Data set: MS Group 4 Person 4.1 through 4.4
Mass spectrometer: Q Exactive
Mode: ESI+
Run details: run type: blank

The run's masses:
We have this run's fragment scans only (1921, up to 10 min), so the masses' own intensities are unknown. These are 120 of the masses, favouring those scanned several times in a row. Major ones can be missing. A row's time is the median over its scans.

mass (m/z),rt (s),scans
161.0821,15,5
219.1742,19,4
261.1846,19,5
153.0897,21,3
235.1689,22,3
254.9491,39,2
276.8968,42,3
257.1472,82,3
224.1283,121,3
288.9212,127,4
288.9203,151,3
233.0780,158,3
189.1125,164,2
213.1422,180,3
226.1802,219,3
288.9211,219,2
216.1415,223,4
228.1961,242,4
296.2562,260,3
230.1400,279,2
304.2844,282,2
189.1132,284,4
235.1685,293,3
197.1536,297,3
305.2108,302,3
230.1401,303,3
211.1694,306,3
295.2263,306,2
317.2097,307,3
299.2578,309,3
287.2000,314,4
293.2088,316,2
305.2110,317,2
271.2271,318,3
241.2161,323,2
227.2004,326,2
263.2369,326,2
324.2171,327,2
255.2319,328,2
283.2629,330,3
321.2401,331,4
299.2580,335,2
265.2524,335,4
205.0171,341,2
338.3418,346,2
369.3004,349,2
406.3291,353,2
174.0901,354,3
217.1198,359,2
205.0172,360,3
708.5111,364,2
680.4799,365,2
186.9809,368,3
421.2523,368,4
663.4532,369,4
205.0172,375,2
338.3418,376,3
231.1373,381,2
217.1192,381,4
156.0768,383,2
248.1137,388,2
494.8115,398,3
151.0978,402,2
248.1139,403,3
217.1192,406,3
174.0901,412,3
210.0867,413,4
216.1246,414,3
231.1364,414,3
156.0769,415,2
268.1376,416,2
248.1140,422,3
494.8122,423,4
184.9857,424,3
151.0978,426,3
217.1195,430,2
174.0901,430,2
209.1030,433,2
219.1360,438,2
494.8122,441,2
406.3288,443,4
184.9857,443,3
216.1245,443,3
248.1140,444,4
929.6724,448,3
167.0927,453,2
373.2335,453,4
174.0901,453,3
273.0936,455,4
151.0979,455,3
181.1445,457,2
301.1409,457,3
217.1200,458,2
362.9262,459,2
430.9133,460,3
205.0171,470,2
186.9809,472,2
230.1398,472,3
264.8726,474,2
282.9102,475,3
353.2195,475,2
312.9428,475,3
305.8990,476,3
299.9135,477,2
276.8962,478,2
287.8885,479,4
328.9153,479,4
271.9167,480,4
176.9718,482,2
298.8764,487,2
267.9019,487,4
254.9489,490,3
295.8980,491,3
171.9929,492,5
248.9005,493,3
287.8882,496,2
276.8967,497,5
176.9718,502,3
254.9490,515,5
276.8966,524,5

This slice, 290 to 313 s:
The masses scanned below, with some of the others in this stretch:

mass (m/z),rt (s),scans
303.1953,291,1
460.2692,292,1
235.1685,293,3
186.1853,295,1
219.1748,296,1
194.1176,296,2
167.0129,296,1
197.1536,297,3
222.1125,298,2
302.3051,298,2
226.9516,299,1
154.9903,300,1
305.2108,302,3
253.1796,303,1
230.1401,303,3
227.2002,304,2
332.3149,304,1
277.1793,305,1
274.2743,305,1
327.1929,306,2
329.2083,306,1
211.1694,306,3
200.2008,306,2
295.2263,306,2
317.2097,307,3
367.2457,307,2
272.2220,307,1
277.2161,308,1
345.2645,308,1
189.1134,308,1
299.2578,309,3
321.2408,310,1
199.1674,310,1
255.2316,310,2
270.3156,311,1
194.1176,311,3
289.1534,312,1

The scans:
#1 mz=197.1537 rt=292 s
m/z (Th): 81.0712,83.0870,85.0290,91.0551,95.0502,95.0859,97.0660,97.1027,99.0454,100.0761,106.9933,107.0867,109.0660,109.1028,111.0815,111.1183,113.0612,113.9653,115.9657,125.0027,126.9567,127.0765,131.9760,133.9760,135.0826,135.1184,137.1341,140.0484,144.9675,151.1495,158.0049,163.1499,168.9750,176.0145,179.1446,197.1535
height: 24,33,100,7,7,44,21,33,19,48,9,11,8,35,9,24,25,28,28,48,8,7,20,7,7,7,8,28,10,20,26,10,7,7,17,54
The ion is C12H21O2+. This scan alone may not settle the call.

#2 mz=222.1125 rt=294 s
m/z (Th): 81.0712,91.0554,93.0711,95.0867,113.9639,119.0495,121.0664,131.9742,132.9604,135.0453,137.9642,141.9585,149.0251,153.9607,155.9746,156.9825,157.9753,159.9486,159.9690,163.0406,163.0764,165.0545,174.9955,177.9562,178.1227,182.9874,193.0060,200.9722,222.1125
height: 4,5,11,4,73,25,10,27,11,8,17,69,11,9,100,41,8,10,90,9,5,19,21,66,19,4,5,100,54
Best ion formula, uncertain: C12H16NO3+. This spectrum alone may not be enough to confirm it. Much of the strong signal is not assigned to this ion.

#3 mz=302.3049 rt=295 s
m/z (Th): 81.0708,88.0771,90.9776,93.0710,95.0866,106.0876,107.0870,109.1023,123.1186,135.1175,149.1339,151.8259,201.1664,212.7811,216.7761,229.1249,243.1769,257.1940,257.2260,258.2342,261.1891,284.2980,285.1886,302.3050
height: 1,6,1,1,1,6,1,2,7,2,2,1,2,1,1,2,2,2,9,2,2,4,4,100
Ion C18H40NO2+, likely [M+NH4]+ of C18H36O2; structure open.

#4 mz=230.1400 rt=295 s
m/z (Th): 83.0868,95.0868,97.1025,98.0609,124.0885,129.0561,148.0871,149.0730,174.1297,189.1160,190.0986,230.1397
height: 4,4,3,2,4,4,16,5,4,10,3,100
The ion is C12H16N5+. This scan alone may not settle the call.

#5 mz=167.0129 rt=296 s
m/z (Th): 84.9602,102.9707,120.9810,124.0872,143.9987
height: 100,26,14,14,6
Likely calcium adduct ion: CaC5H7N2O2+.

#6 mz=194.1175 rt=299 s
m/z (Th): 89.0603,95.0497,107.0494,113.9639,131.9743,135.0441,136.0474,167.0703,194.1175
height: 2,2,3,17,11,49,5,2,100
Best ion formula, uncertain: C11H16NO2+.
Peaks: m/z 194.1175 C11H16NO2+ precursor; m/z 135.0441 C8H7O2+ (loss of C3H9N); m/z 107.0494 C7H7O+ (loss of C4H9NO); m/z 95.0497 C6H7O+ (loss of C5H9NO)

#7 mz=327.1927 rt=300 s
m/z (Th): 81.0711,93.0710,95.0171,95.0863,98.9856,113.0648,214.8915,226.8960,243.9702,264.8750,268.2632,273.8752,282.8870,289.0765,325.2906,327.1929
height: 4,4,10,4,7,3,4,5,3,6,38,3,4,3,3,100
The ion is C19H28NaO3+. This ion alone may not settle the call.

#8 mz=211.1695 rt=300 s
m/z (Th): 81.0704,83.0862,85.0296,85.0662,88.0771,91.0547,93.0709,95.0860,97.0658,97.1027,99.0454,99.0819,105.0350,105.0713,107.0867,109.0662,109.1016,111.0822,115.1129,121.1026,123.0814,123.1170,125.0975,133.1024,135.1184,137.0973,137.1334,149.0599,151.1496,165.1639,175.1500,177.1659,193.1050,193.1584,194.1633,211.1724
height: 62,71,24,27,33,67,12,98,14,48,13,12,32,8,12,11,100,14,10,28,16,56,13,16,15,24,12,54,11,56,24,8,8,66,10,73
Mass differences fit 2 H2O to 175.1500, CH2O2 to 165.1639, C2H4O2 to 151.1496. Small ions: 165.1639 C12H21+, 137.1334 C10H17+, 123.1170 C9H15+, 109.1016 C8H13+, 95.0860 C7H11+, 83.0862 C6H11+, 81.0704 C6H9+.

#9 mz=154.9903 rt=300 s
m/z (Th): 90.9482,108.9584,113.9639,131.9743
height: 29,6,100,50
Likely inorganic or metal-containing ion.

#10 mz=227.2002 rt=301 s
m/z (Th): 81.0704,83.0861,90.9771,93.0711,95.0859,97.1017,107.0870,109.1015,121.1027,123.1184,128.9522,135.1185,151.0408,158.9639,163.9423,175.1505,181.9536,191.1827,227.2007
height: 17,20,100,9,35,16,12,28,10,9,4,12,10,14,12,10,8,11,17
Ion C14H27O2+, likely [M+H]+ of C14H26O2; structure open.

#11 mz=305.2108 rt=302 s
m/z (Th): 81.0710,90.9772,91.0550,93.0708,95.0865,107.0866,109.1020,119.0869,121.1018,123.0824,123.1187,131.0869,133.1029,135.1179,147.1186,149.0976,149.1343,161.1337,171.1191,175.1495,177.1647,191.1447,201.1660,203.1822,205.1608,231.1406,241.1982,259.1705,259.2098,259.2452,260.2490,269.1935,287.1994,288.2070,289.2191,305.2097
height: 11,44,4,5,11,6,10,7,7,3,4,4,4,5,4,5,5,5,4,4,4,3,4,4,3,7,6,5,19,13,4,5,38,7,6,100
Mass differences fit C2H6O to 259.1705. Small ions: 121.1018 C9H13+.

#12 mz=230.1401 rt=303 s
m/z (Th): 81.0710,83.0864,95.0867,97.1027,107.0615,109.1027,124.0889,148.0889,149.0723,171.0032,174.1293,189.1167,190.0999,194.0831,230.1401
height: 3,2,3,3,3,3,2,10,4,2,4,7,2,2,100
Best ion formula, uncertain: C12H16N5+. This spectrum alone may not be enough to confirm it.

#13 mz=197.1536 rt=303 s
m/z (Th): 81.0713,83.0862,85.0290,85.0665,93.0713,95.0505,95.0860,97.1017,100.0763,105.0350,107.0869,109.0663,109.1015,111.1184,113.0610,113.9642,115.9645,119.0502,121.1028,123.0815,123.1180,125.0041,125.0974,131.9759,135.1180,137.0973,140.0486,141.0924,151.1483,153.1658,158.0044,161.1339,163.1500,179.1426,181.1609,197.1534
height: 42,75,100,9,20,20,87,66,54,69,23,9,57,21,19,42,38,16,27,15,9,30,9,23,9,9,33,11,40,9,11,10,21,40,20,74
The ion is C12H21O2+. This scan alone may not settle the call.

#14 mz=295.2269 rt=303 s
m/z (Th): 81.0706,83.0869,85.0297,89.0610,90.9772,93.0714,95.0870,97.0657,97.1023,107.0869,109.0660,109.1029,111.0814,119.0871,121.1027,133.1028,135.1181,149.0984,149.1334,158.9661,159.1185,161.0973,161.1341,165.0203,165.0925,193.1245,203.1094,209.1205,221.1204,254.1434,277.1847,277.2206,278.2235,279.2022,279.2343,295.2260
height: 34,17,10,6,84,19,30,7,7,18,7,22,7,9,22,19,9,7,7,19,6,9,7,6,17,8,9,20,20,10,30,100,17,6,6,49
The ion is C18H31O3+.

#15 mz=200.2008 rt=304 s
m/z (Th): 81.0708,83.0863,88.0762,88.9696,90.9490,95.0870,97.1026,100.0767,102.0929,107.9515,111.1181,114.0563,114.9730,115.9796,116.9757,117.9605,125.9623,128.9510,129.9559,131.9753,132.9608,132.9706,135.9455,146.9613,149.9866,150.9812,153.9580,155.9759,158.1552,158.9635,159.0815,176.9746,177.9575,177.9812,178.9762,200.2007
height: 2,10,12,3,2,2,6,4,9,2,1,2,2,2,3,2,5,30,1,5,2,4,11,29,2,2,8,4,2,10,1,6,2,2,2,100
Ion C12H26NO+, likely [M+H]+ of C12H25NO; structure open.

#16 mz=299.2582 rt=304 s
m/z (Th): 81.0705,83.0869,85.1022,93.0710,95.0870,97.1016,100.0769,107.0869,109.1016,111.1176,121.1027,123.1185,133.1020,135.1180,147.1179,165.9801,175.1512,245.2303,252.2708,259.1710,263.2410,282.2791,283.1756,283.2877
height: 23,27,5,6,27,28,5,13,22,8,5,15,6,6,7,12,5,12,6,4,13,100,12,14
The ion is C18H35O3+. This scan alone may not settle the call.

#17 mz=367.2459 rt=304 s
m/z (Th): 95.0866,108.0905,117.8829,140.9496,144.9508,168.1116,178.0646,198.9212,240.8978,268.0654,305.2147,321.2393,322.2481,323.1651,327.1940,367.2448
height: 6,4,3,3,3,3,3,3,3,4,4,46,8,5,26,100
Best ion formula, uncertain: C19H36NaO5+. This scan alone may not settle the call.

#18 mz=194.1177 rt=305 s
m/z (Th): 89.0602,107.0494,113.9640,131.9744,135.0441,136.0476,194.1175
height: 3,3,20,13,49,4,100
The ion is C11H16NO2+. This scan alone may not settle the call.
Peaks: m/z 194.1175 C11H16NO2+ precursor; m/z 135.0441 C8H7O2+ (loss of C3H9N); m/z 107.0494 C7H7O+ (loss of C4H9NO)

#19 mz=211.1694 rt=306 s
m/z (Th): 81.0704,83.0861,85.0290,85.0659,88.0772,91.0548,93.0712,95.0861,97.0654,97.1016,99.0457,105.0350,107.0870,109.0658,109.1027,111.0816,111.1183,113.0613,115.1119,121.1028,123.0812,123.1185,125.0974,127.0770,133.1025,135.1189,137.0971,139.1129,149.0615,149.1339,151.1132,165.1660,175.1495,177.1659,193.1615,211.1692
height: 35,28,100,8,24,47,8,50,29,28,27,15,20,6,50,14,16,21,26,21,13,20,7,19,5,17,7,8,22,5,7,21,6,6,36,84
Ion C13H23O2+, likely [M+H]+ of C13H22O2; structure open.
Peaks: m/z 211.1692 C13H23O2+ precursor; m/z 175.1495 C13H19+ (loss of 2 H2O); m/z 149.1339 C11H17+ (loss of C2H6O2); m/z 139.1129 C9H15O+ (loss of C4H8O); m/z 137.0971 C9H13O+ (loss of C4H10O); m/z 133.1025 C10H13+; m/z 125.0974 C8H13O+ (loss of C5H10O); m/z 123.0812 C8H11O+ (loss of C5H12O); m/z 115.1119 C7H15O+ (loss of C6H8O); m/z 111.0816 C7H11O+ (loss of C6H12O); m/z 109.0658 C7H9O+ (loss of C6H14O); m/z 97.1016 C7H13+ (loss of C6H10O2); m/z 97.0654 C6H9O+ (loss of C7H14O); m/z 95.0861 C7H11+ (loss of C6H12O2); m/z 91.0548 C7H7+; m/z 85.0659 C5H9O+ (loss of C8H14O); m/z 85.0290 C4H5O2+ (loss of C9H18); m/z 83.0861 C6H11+ (loss of C7H12O2); m/z 81.0704 C6H9+ (loss of C7H14O2)

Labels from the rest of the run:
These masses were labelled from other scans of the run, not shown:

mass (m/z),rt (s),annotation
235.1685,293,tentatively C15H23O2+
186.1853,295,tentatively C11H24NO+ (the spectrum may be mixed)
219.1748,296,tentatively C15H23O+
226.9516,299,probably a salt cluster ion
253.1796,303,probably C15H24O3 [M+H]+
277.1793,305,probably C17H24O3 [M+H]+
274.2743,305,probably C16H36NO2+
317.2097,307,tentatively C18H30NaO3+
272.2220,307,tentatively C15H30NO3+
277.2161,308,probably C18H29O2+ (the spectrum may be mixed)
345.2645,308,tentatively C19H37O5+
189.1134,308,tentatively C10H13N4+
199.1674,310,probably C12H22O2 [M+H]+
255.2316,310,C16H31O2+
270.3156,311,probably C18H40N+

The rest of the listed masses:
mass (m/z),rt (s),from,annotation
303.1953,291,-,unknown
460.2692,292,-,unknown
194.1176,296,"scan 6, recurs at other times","tentatively C11H16NO2+ (perhaps background, or a peak's tail)"
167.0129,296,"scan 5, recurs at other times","probably a calcium adduct ion (perhaps background, or a peak's tail)"
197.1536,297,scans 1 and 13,probably C12H21O2+
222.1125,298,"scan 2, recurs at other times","tentatively C12H16NO3+ (the spectrum may be mixed) (perhaps background, or a peak's tail)"
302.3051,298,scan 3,probably C18H36O2 [M+NH4]+
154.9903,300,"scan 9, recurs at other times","probably an inorganic or metal-containing ion (perhaps background, or a peak's tail)"
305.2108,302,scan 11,unknown
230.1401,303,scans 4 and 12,probably C12H16N5+
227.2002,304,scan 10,probably C14H26O2 [M+H]+
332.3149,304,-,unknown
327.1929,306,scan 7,probably C19H28NaO3+
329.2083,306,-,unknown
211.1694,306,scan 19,probably C13H22O2 [M+H]+
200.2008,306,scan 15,probably C12H25NO [M+H]+
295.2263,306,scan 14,probably C18H31O3+
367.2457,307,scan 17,tentatively C19H36NaO5+
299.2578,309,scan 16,probably C18H35O3+
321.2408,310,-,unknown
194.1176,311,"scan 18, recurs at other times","probably C11H16NO2+ (perhaps background, or a peak's tail)"
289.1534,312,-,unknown